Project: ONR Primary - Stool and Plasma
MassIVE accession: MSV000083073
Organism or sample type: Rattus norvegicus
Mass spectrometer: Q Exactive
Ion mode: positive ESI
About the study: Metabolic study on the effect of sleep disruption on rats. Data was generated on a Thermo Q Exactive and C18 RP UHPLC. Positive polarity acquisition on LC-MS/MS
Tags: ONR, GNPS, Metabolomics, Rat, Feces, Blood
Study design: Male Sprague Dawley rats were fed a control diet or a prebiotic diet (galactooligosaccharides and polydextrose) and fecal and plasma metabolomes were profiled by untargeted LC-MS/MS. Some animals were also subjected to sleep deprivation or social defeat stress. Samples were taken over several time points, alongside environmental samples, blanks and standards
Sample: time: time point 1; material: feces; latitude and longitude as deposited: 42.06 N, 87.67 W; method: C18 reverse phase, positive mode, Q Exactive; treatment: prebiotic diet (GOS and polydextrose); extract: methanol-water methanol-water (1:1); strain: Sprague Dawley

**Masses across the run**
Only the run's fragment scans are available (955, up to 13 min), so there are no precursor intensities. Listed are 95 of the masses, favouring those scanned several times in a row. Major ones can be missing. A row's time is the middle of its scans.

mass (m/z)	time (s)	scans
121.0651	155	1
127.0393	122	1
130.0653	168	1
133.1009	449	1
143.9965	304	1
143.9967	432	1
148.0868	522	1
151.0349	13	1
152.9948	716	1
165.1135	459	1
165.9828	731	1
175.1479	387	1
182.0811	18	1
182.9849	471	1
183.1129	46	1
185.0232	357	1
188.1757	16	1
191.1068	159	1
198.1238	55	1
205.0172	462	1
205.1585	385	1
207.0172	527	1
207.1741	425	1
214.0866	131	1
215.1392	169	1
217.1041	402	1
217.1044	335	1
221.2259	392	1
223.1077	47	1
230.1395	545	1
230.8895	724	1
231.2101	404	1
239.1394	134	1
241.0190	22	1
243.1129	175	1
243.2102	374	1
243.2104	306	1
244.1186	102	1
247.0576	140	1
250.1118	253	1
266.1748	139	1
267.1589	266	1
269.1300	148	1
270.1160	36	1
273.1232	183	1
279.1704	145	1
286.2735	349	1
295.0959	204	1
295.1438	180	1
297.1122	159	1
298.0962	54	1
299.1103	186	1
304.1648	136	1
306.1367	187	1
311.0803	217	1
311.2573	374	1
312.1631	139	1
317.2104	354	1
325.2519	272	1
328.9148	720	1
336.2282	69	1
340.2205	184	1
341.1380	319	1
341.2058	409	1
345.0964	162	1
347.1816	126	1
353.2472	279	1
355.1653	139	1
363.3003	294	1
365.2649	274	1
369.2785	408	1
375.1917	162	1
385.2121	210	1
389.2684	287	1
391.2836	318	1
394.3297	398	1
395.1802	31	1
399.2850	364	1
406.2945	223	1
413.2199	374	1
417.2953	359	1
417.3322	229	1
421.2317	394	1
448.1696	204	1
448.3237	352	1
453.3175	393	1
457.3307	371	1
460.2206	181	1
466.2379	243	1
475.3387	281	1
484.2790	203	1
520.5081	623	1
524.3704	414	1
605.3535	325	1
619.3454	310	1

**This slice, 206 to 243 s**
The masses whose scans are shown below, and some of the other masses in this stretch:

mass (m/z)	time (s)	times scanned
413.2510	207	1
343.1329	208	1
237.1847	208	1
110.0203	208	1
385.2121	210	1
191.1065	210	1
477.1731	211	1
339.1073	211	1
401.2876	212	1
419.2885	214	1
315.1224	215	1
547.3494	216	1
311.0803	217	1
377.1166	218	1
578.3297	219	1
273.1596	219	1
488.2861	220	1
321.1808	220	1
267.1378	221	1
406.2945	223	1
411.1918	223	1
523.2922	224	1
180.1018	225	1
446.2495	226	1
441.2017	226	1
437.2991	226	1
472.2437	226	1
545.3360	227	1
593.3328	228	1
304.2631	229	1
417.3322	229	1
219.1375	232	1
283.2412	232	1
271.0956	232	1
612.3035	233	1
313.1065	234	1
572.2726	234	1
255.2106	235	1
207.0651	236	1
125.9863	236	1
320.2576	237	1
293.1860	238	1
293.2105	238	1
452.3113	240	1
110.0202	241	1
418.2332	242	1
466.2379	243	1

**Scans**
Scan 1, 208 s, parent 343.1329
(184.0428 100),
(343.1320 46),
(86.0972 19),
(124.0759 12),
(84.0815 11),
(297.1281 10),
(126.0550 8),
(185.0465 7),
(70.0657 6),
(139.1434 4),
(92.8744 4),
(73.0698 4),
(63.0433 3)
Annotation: Tentative composition C15H23N2O5S+. Estimated probability 0.66. Class: Carboxylic acids and derivatives.
Assigned peaks: 70.0657 = C4H8N+; 84.0815 = C5H10N+; 86.0972 = C5H12N+; 124.0759 = C7H10NO+; 126.0550 = C6H8NO2+; 184.0428 = C8H10NO2S+; 297.1281 = C14H21N2O3S+ loss of CH2O2; 343.1320 = C15H23N2O5S+ (precursor)

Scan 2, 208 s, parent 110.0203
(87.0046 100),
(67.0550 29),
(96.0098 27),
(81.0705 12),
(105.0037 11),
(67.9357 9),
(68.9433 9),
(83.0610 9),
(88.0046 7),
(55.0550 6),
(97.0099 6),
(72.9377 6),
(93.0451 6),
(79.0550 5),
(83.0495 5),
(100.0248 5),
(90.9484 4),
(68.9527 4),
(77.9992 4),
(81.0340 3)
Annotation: Reads as inorganic or metal-containing ion. A better scan would help confirm this. Estimated probability 0.90.

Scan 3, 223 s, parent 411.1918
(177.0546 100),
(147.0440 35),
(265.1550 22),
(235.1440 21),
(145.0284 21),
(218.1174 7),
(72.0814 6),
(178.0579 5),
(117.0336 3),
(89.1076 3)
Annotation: Likely COc1cc(C=CC(=O)NCCCCNC(=O)C=Cc2ccc(O)cc2)ccc1O (C23H26N2O5, [M+H]+). Estimated probability 0.71.
Assigned peaks: 72.0814 = C4H10N+; 145.0284 = C9H5O2+; 147.0440 = C9H7O2+ coumaroyl acylium; 177.0546 = C10H9O3+ feruloyl acylium; 218.1174 = C13H16NO2+ from *CCCCNC(=O)C=Cc1ccc(O)cc1; 235.1440 = C13H19N2O2+ from *NCCCCNC(=O)C=Cc1ccc(O)cc1; 265.1550 = C14H21N2O3+
Possible structures for C23H26N2O5 [M+H]+ (probability): COc1cc(C=CC(=O)NCCCCNC(=O)C=Cc2ccc(O)cc2)ccc1O: 0.71; Coumaroyl feruloylputrescine, COc1cc(C=CC(=O)N(CCCCN)C(=O)C=Cc2ccc(O)cc2)ccc1O: 0.04; other: 0.25

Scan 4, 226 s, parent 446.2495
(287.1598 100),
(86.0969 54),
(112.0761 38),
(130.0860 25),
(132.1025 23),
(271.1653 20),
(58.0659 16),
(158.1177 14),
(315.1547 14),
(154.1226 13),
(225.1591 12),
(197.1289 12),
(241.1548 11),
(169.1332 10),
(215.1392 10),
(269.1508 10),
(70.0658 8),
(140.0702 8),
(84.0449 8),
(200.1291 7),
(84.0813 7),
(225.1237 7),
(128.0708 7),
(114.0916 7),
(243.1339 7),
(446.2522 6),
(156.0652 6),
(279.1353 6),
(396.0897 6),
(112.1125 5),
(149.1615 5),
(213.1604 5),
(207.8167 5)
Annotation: Likely formula C20H35N3O8 ([M+H]+, ion C20H36N3O8+). Estimated probability 0.74.
Assigned peaks: 58.0659 = C3H8N+; 70.0658 = C4H8N+; 84.0449 = C4H6NO+; 84.0813 = C5H10N+; 86.0969 = C5H12N+; 112.0761 = C6H10NO+; 112.1125 = C7H14N+; 114.0916 = C6H12NO+; 128.0708 = C6H10NO2+; 130.0860 = C6H12NO2+; 132.1025 = C6H14NO2+; 140.0702 = C7H10NO2+; 154.1226 = C9H16NO+; 156.0652 = C7H10NO3+; 158.1177 = C8H16NO2+; 169.1332 = C9H17N2O+; 197.1289 = C10H17N2O2+; 200.1291 = C10H18NO3+; 213.1604 = C11H21N2O2+; 215.1392 = C10H19N2O3+; 225.1237 = C11H17N2O3+; 241.1548 = C12H21N2O3+; 243.1339 = C11H19N2O4+; 269.1508 = C13H21N2O4+; 271.1653 = C13H23N2O4+; 287.1598 = C13H23N2O5+; 315.1547 = C14H23N2O6+; 446.2522 = C20H36N3O8+ (precursor)

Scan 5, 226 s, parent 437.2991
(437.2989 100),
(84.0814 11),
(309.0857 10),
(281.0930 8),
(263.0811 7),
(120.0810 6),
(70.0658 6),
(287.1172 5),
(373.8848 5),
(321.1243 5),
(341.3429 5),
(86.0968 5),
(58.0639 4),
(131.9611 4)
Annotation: Tentative composition C22H42N2NaO5+. Another ion of the same compound would help confirm this.

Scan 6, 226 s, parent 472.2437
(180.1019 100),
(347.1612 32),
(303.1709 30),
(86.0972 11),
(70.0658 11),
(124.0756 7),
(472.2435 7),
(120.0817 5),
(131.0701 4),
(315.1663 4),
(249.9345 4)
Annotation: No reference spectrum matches. Candidate ion formulas, none certain: C25H34N3O6+, score 0.55. If right, neutral C25H33N3O6, [M+H]+. If C25H34N3O6+: fragment formulas: 347.1612 C18H23N2O5+, 303.1709 C17H23N2O3+, 180.1019 C10H14NO2+, 131.0701 C6H11O3+, 124.0756 C7H10NO+, 120.0817 C8H10N+, 86.0972 C5H12N+, 70.0658 C4H8N+.

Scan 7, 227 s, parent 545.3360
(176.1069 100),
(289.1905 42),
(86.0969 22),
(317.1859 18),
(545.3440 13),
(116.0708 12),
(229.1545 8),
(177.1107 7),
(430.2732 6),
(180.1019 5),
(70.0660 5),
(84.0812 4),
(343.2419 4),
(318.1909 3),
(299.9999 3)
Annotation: Likely formula C29H44N4O6 ([M+H]+, ion C29H45N4O6+). Estimated probability 0.78.
Assigned peaks: 70.0660 = C4H8N+; 84.0812 = C5H10N+; 86.0969 = C5H12N+; 116.0708 = C5H10NO2+; 176.1069 = C11H14NO+; 180.1019 = C10H14NO2+; 229.1545 = C11H21N2O3+; 289.1905 = C17H25N2O2+; 317.1859 = C18H25N2O3+; 343.2419 = C26H31+

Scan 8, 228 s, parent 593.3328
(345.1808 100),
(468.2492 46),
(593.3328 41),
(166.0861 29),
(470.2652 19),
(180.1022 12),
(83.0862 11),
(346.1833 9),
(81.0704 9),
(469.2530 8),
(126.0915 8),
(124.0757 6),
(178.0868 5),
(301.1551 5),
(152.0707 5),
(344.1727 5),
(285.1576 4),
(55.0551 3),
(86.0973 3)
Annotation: Tentatively Urobilinogen, CCC1=C(C)C(Cc2[nH]c(Cc3[nH]c(CC4NC(=O)C(C)=C4CC)c(C)c3CCC(=O)O)c(CCC(=O)O)c2C)NC1=O (C33H44N4O6, [M+H]+). Estimated probability 0.54. Class: Tetrapyrroles and derivatives.
Assigned peaks: 81.0704 = C6H9+; 83.0862 = C6H11+; 124.0757 = C7H10NO+; 126.0915 = C7H12NO+; 152.0707 = C8H10NO2+; 166.0861 = C9H12NO2+; 178.0868 = C10H12NO2+; 180.1022 = C10H14NO2+; 301.1551 = C17H21N2O3+; 345.1808 = C19H25N2O4+; 468.2492 = C26H34N3O5+; 470.2652 = C26H36N3O5+; 593.3328 = C33H45N4O6+ (precursor)
Possible structures for C33H44N4O6 [M+H]+ (probability): Urobilinogen, CCC1=C(C)C(Cc2[nH]c(Cc3[nH]c(CC4NC(=O)C(C)=C4CC)c(C)c3CCC(=O)O)c(CCC(=O)O)c2C)NC1=O: 0.54; other: 0.46

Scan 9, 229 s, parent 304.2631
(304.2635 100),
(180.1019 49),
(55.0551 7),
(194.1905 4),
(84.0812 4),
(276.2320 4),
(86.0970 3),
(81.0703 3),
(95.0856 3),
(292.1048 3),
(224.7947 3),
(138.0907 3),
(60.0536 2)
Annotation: Tentative composition C20H34NO+. A better scan would help confirm this.

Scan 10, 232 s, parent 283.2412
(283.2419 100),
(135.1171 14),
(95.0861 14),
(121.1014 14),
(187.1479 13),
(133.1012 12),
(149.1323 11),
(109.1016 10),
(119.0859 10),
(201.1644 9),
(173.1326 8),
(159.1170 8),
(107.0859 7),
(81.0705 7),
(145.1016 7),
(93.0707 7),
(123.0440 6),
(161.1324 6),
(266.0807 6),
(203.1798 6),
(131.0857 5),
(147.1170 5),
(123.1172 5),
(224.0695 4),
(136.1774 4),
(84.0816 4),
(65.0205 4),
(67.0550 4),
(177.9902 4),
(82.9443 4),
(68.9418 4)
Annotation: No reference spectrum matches. No formula scored well. Fragments with one fitting formula: 173.1326 C13H17+, 161.1324 C12H17+, 159.1170 C12H15+, 149.1323 C11H17+, 147.1170 C11H15+, 145.1016 C11H13+, 135.1171 C10H15+, 133.1012 C10H13+, 131.0857 C10H11+, 123.1172 C9H15+, 121.1014 C9H13+, 119.0859 C9H11+, 109.1016 C8H13+, 107.0859 C8H11+, 95.0861 C7H11+, 93.0707 C7H9+, 81.0705 C6H9+, 67.0550 C5H7+.

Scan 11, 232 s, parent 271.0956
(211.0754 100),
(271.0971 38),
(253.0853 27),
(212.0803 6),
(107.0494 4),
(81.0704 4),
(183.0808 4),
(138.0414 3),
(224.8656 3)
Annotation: Ion formula C16H15O4+; adduct and structure open. Estimated probability 0.98.
Assigned peaks: 107.0494 = C7H7O+; 211.0754 = C14H11O2+ loss of C2H4O2; 253.0853 = C16H13O3+ loss of H2O; 271.0971 = C16H15O4+ (precursor)

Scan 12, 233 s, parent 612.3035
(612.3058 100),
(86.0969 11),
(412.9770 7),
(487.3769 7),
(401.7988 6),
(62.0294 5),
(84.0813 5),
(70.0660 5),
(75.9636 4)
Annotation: Tentative composition C34H43N3NaO6+. Another ion of the same compound would help confirm this.

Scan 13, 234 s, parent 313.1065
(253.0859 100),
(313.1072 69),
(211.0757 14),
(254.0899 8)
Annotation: Tentative composition C18H17O5+. Estimated probability 0.63.
Assigned peaks: 211.0757 = C14H11O2+; 253.0859 = C16H13O3+ loss of C2H4O2; 313.1072 = C18H17O5+ (precursor)
Possible structures for C18H16O5 [M+H]+ (probability): Combretastatin D-1, O=C1CCc2ccc(O)c(c2)Oc2ccc(cc2)C2OC2CO1: 0.26; O=C1CCc2ccc(O)c(c2)Oc2cccc(c2)C2OC2CO1: 0.04; other: 0.70

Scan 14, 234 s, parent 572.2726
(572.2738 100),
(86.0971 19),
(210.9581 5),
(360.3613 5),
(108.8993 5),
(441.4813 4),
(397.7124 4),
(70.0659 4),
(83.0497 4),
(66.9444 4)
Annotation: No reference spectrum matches. No formula scored well. Fragments with one fitting formula: 86.0971 C5H12N+, 83.0497 C5H7O+, 70.0659 C4H8N+.

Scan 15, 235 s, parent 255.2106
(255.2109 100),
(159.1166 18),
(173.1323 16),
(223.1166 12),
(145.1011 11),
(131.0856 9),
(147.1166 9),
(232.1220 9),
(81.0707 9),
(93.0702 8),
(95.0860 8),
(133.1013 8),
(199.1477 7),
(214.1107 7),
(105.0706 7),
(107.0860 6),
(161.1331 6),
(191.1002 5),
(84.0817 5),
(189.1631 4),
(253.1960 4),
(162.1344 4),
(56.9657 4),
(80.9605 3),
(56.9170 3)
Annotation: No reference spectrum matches. No formula scored well. Mass differences fit C4H8 to 199.1477. Fragments with one fitting formula: 173.1323 C13H17+, 161.1331 C12H17+, 159.1166 C12H15+, 147.1166 C11H15+, 145.1011 C11H13+, 133.1013 C10H13+, 131.0856 C10H11+, 107.0860 C8H11+, 105.0706 C8H9+, 95.0860 C7H11+, 93.0702 C7H9+, 81.0707 C6H9+.

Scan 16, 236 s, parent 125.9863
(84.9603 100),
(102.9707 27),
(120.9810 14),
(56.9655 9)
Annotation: Probably not a sample metabolite as such: calcium adduct ion, CaC3H4NO2+. Estimated probability 0.65.

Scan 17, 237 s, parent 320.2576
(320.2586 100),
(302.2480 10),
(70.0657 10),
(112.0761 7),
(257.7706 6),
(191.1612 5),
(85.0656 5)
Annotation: Ion formula C20H34NO2+; adduct and structure open. Estimated probability 0.98.
Assigned peaks: 70.0657 = C4H8N+; 85.0656 = C5H9O+; 112.0761 = C6H10NO+; 302.2480 = C20H32NO+ loss of H2O; 320.2586 = C20H34NO2+ (precursor)

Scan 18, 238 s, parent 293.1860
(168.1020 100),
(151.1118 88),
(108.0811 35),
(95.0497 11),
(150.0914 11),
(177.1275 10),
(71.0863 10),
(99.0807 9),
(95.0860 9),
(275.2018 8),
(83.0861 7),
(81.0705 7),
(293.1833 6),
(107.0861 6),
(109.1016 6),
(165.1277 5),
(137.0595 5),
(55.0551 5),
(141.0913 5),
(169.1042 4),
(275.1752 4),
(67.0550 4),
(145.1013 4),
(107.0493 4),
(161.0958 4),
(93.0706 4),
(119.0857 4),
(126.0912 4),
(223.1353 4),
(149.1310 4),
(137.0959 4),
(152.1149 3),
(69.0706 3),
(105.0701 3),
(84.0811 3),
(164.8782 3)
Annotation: Ion formula C16H25N2O3+; adduct and structure open. A better scan would help confirm this. Estimated probability 0.95.
Assigned peaks: 55.0551 = C4H7+; 67.0550 = C5H7+; 71.0863 = C5H11+; 81.0705 = C6H9+; 83.0861 = C6H11+; 95.0497 = C6H7O+; 95.0860 = C7H11+; 99.0807 = C6H11O+; 107.0493 = C7H7O+; 107.0861 = C8H11+; 108.0811 = C7H10N+; 109.1016 = C8H13+; 137.0595 = C8H9O2+; 141.0913 = C8H13O2+; 145.1013 = C11H13+; 150.0914 = C9H12NO+; 151.1118 = C10H15O+; 165.1277 = C11H17O+; 168.1020 = C9H14NO2+; 177.1275 = C12H17O+; 275.1752 = C16H23N2O2+ loss of H2O; 293.1833 = C16H25N2O3+ (precursor)

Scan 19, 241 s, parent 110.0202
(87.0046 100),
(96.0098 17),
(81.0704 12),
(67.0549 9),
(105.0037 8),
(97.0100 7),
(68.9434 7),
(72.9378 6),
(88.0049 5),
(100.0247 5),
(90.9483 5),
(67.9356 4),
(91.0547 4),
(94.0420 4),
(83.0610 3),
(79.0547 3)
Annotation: Reads as inorganic or metal-containing ion. A better scan would help confirm this. Estimated probability 0.90.

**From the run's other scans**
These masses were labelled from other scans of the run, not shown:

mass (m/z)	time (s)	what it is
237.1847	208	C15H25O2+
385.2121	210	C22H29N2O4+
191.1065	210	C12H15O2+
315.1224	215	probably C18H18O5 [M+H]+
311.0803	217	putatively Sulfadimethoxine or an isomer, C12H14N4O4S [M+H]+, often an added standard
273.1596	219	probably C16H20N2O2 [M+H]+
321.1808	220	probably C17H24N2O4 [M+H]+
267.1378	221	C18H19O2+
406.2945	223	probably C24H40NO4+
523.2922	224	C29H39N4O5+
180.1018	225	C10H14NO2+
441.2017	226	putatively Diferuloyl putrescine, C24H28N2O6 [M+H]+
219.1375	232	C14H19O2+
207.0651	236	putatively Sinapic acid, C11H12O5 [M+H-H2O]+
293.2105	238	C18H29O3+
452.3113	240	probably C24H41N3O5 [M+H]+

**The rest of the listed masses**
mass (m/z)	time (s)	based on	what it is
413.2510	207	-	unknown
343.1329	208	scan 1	tentatively C15H23N2O5S+
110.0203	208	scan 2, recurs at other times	probably an inorganic or metal-containing ion (perhaps background, or a peak's tail)
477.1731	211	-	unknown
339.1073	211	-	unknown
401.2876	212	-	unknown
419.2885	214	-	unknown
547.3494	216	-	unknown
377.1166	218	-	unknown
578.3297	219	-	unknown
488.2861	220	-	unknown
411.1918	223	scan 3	likely COc1cc(C=CC(=O)NCCCCNC(=O)C=Cc2ccc(O)cc2)ccc1O, C23H26N2O5 [M+H]+
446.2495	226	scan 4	probably C20H35N3O8 [M+H]+
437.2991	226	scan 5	tentatively C22H42N2NaO5+
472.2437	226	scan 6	unknown
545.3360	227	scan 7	probably C29H44N4O6 [M+H]+
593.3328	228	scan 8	tentatively Urobilinogen, C33H44N4O6 [M+H]+
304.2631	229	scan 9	tentatively C20H34NO+
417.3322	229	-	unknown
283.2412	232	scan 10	unknown
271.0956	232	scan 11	C16H15O4+
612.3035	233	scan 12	tentatively C34H43N3NaO6+
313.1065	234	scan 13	tentatively C18H17O5+
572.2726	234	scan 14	unknown
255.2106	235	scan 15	unknown
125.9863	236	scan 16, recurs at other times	probably a calcium adduct ion (perhaps background, or a peak's tail)
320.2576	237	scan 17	C20H34NO2+
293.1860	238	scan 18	probably C16H25N2O3+
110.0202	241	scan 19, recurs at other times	probably an inorganic or metal-containing ion (perhaps background, or a peak's tail)
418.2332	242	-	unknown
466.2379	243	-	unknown